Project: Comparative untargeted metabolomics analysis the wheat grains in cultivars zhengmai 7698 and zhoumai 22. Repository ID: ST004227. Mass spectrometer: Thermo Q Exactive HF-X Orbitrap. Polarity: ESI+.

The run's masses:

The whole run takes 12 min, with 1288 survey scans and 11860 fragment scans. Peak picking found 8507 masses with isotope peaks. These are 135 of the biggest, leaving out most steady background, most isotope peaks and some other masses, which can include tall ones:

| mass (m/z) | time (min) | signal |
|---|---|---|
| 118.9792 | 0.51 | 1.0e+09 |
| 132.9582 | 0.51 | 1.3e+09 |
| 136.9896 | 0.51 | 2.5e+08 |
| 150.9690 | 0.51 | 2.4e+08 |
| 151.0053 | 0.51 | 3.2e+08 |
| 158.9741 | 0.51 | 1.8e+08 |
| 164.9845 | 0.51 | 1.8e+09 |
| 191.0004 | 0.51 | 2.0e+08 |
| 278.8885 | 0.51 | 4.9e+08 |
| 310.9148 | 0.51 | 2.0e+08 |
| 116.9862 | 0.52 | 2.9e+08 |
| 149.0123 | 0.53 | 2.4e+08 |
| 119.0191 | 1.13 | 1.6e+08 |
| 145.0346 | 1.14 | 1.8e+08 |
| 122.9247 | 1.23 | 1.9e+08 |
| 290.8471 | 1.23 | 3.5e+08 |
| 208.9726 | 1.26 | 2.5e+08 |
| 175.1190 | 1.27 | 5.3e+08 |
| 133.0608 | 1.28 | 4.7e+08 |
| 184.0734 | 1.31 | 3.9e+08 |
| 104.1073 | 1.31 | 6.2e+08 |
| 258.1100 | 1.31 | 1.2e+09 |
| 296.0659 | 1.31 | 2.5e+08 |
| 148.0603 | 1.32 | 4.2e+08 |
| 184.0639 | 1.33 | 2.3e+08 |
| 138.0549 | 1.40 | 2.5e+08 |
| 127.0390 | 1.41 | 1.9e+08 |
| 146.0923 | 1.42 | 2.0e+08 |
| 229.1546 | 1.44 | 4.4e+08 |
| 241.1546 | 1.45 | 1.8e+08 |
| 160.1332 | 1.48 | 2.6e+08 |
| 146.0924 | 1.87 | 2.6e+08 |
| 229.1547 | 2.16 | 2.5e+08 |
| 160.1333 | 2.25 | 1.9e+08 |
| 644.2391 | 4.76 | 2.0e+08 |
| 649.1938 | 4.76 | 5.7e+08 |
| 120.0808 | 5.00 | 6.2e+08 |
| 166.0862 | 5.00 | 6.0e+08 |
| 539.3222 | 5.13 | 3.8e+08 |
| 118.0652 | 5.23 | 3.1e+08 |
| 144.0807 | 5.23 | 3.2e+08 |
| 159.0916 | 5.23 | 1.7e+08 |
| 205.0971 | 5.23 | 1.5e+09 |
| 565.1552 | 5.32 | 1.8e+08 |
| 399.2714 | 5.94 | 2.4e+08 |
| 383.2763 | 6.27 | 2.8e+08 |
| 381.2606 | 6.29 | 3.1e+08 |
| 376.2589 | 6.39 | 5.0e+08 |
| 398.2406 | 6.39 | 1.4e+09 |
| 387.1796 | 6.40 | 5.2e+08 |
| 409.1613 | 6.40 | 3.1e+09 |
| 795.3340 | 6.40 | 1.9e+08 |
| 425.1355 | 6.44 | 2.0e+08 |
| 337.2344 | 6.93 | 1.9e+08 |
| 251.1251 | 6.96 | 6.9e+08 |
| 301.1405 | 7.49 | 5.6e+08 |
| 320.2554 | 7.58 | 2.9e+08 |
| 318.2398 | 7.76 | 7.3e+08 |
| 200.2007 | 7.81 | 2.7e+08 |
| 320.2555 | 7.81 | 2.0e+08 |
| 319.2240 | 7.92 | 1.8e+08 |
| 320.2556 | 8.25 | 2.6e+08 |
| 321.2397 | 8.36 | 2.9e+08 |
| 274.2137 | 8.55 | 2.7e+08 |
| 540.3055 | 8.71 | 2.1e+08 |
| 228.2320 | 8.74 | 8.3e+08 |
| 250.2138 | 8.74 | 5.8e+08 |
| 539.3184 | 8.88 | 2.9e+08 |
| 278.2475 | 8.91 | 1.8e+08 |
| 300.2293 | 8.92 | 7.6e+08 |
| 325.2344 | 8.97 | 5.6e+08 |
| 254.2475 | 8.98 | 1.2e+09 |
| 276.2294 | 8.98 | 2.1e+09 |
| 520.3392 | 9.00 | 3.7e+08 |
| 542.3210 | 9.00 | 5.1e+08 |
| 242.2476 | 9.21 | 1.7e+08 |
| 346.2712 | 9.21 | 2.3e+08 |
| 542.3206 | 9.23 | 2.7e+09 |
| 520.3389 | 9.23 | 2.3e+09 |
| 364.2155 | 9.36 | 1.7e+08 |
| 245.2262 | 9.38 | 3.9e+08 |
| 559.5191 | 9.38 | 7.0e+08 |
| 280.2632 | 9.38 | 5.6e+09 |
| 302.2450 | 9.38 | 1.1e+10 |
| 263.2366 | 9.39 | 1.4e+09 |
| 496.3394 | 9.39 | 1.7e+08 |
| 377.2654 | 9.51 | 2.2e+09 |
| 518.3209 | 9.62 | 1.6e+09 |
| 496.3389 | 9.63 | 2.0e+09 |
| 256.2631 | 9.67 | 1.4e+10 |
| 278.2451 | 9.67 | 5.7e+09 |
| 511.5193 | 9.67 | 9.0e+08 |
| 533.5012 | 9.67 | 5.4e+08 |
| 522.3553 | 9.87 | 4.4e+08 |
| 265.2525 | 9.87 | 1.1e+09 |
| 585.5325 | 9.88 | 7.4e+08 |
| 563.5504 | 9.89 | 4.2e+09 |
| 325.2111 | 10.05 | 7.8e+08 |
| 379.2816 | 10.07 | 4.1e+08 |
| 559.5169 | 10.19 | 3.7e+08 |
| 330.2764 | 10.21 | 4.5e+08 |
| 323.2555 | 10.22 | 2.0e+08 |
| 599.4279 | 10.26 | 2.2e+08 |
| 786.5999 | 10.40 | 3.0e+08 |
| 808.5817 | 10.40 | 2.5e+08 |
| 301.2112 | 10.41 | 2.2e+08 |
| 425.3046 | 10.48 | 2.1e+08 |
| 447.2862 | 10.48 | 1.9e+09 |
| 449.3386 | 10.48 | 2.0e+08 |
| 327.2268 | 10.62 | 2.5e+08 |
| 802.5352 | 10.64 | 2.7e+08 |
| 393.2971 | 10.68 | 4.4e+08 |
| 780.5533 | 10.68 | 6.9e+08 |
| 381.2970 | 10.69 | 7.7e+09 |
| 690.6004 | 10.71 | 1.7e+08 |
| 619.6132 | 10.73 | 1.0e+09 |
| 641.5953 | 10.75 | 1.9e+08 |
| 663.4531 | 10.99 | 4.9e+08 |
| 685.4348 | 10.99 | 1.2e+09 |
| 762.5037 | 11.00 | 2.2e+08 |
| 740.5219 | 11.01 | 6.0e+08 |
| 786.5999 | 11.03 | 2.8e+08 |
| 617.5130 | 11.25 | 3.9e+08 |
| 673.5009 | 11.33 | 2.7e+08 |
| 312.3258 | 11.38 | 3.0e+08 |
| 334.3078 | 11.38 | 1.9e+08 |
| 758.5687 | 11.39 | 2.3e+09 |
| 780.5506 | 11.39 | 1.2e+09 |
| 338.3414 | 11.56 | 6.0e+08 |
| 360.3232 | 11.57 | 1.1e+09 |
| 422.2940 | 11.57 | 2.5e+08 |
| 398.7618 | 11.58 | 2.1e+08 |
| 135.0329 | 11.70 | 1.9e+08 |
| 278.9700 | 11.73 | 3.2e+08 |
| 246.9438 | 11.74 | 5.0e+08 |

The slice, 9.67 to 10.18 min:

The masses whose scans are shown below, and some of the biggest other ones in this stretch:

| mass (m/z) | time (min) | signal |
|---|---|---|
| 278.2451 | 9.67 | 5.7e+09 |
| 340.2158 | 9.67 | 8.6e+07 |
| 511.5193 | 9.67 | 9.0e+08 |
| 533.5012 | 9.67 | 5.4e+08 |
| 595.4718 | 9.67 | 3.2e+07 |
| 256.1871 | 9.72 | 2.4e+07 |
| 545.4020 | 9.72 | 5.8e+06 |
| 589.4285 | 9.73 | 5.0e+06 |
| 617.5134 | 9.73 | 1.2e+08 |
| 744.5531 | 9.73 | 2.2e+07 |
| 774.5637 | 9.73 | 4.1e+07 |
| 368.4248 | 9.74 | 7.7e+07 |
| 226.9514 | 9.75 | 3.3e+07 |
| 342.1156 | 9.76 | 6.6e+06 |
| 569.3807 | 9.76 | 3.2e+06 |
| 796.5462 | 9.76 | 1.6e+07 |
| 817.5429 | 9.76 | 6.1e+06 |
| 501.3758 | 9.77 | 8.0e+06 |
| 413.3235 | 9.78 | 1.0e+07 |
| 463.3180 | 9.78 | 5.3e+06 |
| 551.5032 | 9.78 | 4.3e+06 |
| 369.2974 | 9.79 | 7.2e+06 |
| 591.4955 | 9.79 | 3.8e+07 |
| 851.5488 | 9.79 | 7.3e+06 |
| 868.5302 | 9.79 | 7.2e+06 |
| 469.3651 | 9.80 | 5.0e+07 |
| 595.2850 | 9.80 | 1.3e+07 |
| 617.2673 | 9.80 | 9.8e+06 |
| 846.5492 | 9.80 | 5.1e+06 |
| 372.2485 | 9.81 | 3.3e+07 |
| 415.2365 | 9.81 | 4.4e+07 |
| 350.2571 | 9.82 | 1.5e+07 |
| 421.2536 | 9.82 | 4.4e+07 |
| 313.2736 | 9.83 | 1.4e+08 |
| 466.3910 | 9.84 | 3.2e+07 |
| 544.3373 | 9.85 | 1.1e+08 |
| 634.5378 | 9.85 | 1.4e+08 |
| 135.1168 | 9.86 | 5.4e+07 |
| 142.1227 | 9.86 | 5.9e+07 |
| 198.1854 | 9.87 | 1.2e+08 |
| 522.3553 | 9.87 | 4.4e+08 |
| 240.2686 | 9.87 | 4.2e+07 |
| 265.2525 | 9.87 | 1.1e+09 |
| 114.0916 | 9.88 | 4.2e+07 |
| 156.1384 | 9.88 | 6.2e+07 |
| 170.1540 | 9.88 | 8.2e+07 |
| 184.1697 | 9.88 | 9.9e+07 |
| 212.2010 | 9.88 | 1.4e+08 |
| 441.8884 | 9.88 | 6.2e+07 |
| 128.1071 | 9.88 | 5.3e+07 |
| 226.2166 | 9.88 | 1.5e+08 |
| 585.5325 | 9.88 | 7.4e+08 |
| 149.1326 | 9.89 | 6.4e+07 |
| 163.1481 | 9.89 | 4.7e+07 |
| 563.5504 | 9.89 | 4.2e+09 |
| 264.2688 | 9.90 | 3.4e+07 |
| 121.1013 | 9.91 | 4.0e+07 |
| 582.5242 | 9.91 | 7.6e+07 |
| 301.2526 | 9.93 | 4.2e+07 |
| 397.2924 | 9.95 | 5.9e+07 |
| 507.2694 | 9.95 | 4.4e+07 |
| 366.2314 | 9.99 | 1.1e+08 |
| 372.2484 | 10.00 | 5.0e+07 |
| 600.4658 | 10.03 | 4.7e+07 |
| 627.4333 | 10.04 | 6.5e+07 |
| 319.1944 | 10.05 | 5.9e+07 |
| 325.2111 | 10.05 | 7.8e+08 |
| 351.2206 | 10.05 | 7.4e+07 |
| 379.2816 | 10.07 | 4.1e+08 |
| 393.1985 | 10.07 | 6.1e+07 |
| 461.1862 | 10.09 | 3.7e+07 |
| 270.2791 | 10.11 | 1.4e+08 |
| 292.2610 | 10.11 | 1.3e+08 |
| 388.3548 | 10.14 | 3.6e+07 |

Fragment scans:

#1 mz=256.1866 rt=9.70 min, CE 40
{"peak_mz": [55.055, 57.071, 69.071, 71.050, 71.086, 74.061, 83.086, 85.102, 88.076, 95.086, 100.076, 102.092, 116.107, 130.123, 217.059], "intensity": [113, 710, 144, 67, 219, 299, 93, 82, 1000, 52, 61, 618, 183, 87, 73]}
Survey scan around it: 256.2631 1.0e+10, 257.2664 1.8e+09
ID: By mass alone: 116.107 C6H14NO+, 71.086 C5H11+, 69.071 C5H9+, 57.071 C4H9+, 55.055 C4H7+. The spectrum may be mixed.

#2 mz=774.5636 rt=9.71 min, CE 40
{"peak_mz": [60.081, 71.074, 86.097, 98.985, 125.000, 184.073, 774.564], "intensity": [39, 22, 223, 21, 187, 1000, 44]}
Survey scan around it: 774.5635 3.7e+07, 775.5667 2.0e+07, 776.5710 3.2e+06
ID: Ion formula C42H81NO9P+; adduct and structure open. (p = 0.95)

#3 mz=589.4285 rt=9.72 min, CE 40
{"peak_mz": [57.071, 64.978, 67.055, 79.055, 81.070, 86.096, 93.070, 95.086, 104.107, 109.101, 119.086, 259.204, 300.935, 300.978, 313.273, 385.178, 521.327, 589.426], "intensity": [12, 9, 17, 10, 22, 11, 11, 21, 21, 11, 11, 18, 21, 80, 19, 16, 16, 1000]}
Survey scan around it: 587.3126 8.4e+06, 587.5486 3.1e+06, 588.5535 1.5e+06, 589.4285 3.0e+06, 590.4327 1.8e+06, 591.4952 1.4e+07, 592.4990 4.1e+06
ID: By mass alone: 104.107 C5H14NO+, 95.086 C7H11+, 81.070 C6H9+, 67.055 C5H7+, 57.071 C4H9+. Commonly read as 104.107 (choline), though other structures fit.

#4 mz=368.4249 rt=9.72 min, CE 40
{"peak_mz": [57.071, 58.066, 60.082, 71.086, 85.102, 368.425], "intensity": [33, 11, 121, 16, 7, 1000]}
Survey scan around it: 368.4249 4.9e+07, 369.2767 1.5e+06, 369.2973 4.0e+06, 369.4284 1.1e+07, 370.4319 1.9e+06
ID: Peaks explained: 60.082 C3H10N+, 57.071 C4H9+. Ion formula C25H54N+; adduct and structure open. (p = 0.99)

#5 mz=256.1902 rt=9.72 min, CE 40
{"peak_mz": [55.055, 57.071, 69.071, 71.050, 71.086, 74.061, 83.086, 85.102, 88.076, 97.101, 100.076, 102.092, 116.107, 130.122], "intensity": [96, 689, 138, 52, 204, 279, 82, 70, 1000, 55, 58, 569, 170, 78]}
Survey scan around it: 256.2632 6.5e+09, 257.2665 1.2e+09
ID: Best ion formula, uncertain: C14H26NO3+. (p = 0.51) The spectrum may be mixed.

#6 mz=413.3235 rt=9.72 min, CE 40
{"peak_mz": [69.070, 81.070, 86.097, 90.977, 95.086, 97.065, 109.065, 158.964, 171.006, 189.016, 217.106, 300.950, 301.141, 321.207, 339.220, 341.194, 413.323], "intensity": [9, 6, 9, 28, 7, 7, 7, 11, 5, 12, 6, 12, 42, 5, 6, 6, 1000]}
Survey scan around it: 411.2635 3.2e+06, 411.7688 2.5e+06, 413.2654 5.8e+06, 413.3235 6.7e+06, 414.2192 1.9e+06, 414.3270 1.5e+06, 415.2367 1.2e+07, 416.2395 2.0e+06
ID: By mass alone: 97.065 C6H9O+, 95.086 C7H11+, 86.097 C5H12N+, 81.070 C6H9+, 69.070 C5H9+. Commonly read as 86.097 (leucine or isoleucine immonium), though other structures fit.

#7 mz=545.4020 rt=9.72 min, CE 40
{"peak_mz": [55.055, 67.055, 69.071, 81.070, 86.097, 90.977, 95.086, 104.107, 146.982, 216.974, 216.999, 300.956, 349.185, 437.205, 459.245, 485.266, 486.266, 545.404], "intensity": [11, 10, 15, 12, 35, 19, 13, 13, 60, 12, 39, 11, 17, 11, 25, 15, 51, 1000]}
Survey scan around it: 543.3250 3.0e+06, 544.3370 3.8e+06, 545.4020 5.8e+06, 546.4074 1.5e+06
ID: By mass alone: 104.107 C5H14NO+, 95.086 C7H11+, 86.097 C5H12N+, 81.070 C6H9+, 69.071 C5H9+. Commonly read as 104.107 (choline), 86.097 (leucine or isoleucine immonium), though other structures fit.

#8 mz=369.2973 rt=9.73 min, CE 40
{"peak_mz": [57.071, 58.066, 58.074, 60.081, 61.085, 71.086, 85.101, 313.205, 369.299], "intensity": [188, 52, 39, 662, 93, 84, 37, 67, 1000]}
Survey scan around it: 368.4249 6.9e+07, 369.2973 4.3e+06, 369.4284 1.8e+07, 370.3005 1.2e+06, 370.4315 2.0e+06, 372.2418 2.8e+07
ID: By mass alone: 85.101 C6H13+, 71.086 C5H11+, 60.081 C3H10N+, 58.066 C3H8N+, 57.071 C4H9+. The spectrum may be mixed.

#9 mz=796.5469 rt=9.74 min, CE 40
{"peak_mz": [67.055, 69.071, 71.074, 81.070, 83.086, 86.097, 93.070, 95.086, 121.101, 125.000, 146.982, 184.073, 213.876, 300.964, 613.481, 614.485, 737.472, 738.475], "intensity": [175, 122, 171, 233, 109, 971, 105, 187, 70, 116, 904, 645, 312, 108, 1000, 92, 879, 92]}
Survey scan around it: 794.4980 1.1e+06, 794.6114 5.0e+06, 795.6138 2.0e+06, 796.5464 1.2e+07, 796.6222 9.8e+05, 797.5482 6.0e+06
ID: Peaks explained: 737.472 C39H71NaO9P+, 146.982 C2H5NaO4P+, 95.086 C7H11+, 86.097 C5H12N+, 81.070 C6H9+, 67.055 C5H7+. Likely the lipid PC 34:2;O (C42H80NO9P, [M+Na]+). (p = 0.82)

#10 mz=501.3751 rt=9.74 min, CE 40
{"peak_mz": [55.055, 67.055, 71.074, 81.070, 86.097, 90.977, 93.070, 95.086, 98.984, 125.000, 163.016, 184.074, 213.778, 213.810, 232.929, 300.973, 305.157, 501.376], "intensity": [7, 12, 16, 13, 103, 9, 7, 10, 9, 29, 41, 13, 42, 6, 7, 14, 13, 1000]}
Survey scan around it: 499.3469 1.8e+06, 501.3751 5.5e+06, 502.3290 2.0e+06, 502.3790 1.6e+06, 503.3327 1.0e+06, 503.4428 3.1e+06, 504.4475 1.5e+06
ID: By mass alone: 95.086 C7H11+, 86.097 C5H12N+, 81.070 C6H9+, 67.055 C5H7+, 55.055 C4H7+.

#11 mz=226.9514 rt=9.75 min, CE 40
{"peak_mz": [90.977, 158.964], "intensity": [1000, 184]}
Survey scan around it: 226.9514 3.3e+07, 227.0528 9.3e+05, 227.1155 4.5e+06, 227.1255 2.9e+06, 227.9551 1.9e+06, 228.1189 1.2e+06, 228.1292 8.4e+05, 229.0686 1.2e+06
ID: Likely salt cluster ion. (p = 0.97)

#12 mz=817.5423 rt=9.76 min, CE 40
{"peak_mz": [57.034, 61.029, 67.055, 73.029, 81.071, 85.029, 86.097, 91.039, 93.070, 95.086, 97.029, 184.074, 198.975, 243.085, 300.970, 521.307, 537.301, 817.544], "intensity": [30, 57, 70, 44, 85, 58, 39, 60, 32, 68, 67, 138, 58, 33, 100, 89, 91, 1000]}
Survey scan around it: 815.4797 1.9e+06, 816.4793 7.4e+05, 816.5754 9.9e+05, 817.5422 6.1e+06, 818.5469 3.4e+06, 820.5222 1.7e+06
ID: By mass alone: 97.029 C5H5O2+, 95.086 C7H11+, 91.039 C3H7O3+, 81.071 C6H9+, 67.055 C5H7+.

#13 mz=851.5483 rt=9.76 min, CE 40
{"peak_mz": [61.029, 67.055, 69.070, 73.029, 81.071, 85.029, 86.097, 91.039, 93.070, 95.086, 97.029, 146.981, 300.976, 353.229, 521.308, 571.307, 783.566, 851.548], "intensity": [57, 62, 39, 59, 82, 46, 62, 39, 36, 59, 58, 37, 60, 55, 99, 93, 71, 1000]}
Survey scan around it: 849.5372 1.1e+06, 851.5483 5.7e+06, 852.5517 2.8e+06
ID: By mass alone: 95.086 C7H11+, 86.097 C5H12N+, 81.071 C6H9+, 73.029 C3H5O2+, 67.055 C5H7+.

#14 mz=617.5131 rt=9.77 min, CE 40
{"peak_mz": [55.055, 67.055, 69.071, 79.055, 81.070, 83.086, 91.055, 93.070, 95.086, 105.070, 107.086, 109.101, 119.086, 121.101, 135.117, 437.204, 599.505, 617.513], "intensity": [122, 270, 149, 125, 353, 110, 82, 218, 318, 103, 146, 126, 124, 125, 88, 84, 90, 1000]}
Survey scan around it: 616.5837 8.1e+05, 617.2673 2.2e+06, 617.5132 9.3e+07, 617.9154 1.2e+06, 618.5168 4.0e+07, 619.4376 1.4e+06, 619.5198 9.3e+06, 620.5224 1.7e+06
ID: Best ion formula, uncertain: C39H69O5+. (p = 0.70)

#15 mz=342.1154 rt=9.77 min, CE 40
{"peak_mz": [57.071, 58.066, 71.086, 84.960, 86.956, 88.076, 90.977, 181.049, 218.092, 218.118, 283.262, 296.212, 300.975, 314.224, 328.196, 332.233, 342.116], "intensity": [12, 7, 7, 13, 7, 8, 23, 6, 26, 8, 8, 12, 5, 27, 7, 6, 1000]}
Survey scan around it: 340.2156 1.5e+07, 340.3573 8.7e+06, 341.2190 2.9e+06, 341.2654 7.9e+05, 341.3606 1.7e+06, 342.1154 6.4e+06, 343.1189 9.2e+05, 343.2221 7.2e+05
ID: By mass alone: 88.076 C4H10NO+, 71.086 C5H11+, 58.066 C3H8N+, 57.071 C4H9+.

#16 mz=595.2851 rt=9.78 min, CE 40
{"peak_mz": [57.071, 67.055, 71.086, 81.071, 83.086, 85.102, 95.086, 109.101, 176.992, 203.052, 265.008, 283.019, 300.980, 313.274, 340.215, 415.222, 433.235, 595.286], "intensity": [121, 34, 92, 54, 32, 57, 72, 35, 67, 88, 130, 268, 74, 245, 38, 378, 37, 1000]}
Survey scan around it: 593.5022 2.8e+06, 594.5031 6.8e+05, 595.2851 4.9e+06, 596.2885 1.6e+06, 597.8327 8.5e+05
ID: Likely the lipid LPI 16:0 (C25H49O12P, [M+Na]+). (p = 0.78)

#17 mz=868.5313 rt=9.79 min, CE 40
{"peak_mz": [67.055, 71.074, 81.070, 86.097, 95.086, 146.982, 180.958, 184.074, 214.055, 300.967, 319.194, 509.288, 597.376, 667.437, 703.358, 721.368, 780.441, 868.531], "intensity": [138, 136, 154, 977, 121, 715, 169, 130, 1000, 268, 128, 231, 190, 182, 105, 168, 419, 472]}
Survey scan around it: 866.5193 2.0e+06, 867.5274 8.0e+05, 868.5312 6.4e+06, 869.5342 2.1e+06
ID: A weak lead: PC 36:4;O4, C44H80NO12P, [M+Na]+. (p = 0.51)

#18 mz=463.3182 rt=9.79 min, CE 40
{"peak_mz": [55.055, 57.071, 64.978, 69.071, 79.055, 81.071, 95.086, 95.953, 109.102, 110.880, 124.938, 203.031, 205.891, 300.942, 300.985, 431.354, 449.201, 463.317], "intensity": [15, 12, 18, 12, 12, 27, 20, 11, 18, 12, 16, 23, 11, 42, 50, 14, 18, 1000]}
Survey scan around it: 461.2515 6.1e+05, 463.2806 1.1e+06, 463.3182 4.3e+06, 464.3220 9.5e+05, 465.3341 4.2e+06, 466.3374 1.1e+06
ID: By mass alone: 109.102 C8H13+, 95.086 C7H11+, 81.071 C6H9+, 57.071 C4H9+, 55.055 C4H7+.

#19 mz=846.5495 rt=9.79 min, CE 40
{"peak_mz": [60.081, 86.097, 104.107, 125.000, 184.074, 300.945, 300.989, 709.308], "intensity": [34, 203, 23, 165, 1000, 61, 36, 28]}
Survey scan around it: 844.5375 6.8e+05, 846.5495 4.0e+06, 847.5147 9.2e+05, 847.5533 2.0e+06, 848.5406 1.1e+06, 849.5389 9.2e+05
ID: Appears at about the same time as scan 17, and together they fit one molecule, C44H80NO12P, as [M+Na]+ there and [M+H]+ here. Assigned ions: 184.074 C5H15NO4P+, 125.000 C2H6O4P+, 86.097 C5H12N+. A weak lead: PC 36:4;O4, C44H80NO12P, [M+H]+. (p = 0.51)

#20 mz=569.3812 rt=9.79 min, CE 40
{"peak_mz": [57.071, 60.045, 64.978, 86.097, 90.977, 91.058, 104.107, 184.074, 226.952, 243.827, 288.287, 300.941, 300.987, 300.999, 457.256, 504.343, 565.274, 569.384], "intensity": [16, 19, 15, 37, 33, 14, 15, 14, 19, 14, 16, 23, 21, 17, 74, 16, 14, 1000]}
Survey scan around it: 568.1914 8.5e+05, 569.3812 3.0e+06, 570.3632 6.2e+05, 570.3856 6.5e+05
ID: By mass alone: 104.107 C5H14NO+, 86.097 C5H12N+, 60.045 C2H6NO+, 57.071 C4H9+. Commonly read as 104.107 (choline), though other structures fit.

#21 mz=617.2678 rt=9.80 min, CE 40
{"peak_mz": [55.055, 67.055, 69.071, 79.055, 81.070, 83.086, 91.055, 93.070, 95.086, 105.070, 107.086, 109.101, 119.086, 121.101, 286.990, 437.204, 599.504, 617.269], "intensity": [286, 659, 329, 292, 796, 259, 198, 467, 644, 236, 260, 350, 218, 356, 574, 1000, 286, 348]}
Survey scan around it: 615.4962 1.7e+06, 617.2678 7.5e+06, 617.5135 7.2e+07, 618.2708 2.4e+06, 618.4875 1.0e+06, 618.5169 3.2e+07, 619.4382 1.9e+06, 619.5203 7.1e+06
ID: Elutes with scan 16, and together they fit one molecule, C25H49O12P, as [M+Na]+ there and [M+2Na-H]+ here. From this scan alone: Losses from the precursor: C6H12O6 to 437.204. By mass alone: 121.101 C9H13+, 95.086 C7H11+, 93.070 C7H9+, 81.070 C6H9+, 67.055 C5H7+. The spectrum may be mixed.

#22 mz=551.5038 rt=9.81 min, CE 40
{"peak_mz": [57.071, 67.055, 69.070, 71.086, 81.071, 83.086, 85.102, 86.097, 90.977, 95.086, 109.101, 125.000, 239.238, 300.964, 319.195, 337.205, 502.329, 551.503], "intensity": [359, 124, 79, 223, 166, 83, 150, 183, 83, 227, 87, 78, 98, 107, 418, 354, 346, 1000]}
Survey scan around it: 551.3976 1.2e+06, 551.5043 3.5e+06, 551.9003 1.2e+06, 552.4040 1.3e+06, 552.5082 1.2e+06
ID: By mass alone: 95.086 C7H11+, 86.097 C5H12N+, 81.071 C6H9+, 71.086 C5H11+, 57.071 C4H9+.

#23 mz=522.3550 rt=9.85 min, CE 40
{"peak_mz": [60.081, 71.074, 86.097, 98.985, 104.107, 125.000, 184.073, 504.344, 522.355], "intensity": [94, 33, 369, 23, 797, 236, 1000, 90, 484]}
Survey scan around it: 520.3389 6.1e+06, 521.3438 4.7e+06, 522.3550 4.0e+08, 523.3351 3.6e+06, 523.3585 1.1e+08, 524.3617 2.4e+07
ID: Peaks explained: 504.344 C26H51NO6P+, 184.073 C5H15NO4P+, 125.000 C2H6O4P+, 104.107 C5H14NO+, 86.097 C5H12N+, 60.081 C3H10N+. LPC 18:1, C26H52NO7P, [M+H]+; lysophosphatidylcholine by its class-specific fragments. The chain is known only by its carbons and double bonds.

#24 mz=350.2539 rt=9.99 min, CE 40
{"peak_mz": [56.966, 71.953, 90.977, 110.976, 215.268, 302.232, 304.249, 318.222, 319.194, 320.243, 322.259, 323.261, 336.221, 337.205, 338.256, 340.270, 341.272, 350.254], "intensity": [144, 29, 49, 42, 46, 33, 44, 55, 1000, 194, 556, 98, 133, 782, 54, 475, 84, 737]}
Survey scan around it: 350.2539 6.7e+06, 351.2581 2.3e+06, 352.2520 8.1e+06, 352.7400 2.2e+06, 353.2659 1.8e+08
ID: Losses from the precursor: CO to 322.259, CH2O to 320.243.

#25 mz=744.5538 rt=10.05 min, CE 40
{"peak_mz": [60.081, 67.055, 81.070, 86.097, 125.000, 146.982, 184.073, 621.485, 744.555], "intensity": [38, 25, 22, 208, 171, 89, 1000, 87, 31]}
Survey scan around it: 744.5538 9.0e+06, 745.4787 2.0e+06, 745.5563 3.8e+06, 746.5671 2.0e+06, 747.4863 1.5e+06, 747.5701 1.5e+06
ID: Fragments: 184.073 C5H15NO4P+, 86.097 C5H12N+. Ion C41H79NO8P+, likely [M+H]+ of C41H78NO8P; structure open. (p = 0.98)

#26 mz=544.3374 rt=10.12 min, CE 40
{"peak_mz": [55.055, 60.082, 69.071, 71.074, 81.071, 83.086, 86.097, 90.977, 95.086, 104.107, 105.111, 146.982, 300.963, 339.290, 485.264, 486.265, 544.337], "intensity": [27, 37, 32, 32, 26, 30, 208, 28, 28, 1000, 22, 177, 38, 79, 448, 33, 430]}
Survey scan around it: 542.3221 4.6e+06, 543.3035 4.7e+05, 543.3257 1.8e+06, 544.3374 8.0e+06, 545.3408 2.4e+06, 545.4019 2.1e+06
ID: This mass peaks at the same time as that of scan 23, and the two masses fit one molecule, C26H52NO7P, as [M+H]+ there and [M+Na]+ here. Losses: C3H9N (trimethylamine) to 485.264. Diagnostic: 104.107 choline. Lipid LPC 18:1 (C26H52NO7P, [M+Na]+), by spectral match.

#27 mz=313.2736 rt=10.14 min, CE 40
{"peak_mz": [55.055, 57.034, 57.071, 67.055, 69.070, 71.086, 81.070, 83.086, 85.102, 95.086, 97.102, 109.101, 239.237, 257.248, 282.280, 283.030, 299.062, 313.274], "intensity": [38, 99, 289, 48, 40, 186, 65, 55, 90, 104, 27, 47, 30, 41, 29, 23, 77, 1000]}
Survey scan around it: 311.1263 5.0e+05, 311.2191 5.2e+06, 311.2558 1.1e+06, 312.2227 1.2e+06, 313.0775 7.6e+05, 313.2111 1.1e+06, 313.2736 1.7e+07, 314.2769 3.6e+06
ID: Ion formula C19H37O3+; adduct and structure open. (p = 1.00)

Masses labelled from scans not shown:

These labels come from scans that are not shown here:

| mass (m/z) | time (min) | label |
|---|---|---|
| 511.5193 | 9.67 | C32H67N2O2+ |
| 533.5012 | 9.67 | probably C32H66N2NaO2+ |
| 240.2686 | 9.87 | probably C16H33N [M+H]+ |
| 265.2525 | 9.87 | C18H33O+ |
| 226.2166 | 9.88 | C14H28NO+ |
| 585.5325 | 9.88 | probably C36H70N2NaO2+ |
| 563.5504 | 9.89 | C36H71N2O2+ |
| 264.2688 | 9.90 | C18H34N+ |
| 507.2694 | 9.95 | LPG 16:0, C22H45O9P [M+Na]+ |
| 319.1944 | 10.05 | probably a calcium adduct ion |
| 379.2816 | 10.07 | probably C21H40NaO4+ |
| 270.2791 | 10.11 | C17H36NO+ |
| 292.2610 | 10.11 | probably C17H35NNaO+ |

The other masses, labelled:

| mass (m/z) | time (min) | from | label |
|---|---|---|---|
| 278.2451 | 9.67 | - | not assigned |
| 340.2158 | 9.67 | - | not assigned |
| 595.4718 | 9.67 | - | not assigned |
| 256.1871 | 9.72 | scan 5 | tentatively C14H26NO3+ (the spectrum may be mixed) |
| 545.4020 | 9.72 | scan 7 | not assigned |
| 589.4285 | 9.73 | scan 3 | not assigned |
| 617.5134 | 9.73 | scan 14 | tentatively C39H69O5+ |
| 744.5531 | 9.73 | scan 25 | probably C41H78NO8P [M+H]+ |
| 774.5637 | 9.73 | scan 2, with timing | probably [M+H]+ of the molecule that gives 796.5462 (likely PC 34:2;O) |
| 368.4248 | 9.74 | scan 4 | C25H54N+ |
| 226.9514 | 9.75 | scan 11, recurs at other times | probably a salt cluster ion (perhaps background, or a peak's tail) |
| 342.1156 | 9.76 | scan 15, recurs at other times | not assigned (perhaps background, or a peak's tail) |
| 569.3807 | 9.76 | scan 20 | not assigned |
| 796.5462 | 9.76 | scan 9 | likely PC 34:2;O, C42H80NO9P [M+Na]+ |
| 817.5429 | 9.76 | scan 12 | not assigned |
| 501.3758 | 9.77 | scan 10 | not assigned |
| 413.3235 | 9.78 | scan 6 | not assigned |
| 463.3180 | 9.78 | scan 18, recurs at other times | not assigned (perhaps background, or a peak's tail) |
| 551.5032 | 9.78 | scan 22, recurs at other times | not assigned (perhaps background, or a peak's tail) |
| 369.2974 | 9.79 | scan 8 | not assigned |
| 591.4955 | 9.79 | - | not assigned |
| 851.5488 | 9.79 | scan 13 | not assigned |
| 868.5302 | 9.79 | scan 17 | tentatively PC 36:4;O4, C44H80NO12P [M+Na]+ |
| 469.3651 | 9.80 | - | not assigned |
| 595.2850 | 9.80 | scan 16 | likely LPI 16:0, C25H49O12P [M+Na]+ |
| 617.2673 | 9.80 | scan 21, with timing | probably [M+2Na-H]+ of the molecule that gives 595.2850 (likely LPI 16:0) |
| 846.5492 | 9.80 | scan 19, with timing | probably [M+H]+ of the molecule that gives 868.5302 (tentatively PC 36:4;O4) |
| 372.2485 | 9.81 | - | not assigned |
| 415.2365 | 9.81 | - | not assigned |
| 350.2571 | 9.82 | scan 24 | not assigned |
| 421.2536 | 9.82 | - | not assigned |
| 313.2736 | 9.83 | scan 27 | C19H37O3+ |
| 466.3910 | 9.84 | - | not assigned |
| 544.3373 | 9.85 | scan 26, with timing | probably [M+Na]+ of the molecule that gives 522.3553 (LPC 18:1) |
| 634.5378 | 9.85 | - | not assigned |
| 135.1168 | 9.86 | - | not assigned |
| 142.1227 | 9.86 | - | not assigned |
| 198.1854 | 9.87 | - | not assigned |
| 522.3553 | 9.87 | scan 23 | LPC 18:1, C26H52NO7P [M+H]+ |
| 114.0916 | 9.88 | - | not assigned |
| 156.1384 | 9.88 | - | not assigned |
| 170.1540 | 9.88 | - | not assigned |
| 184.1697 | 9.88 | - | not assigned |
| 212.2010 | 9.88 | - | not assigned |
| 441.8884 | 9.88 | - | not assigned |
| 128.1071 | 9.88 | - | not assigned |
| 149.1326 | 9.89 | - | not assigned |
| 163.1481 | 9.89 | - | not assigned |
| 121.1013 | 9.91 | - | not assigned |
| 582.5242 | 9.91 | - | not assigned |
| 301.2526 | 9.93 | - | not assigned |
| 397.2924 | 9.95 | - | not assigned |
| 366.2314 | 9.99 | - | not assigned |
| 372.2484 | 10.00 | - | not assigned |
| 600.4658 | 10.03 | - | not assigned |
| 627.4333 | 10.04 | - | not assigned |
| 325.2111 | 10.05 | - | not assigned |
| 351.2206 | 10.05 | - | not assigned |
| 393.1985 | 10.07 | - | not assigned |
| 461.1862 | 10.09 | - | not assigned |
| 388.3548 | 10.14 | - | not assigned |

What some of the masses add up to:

- At 9.76 min, 2 masses probably come from one molecule, likely PC 34:2;O (C42H80NO9P): 796.5462 [M+Na]+ and 774.5637 [M+H]+.
- At 9.79 min, 2 masses probably come from one molecule, tentatively PC 36:4;O4 (C44H80NO12P): 868.5302 [M+Na]+ and 846.5492 [M+H]+.
- At 9.80 min, 2 masses probably come from one molecule, likely LPI 16:0 (C25H49O12P): 595.2850 [M+Na]+ and 617.2673 [M+2Na-H]+.
- At 9.87 min, 2 masses probably come from one molecule, LPC 18:1 (C26H52NO7P): 522.3553 [M+H]+ and 544.3373 [M+Na]+.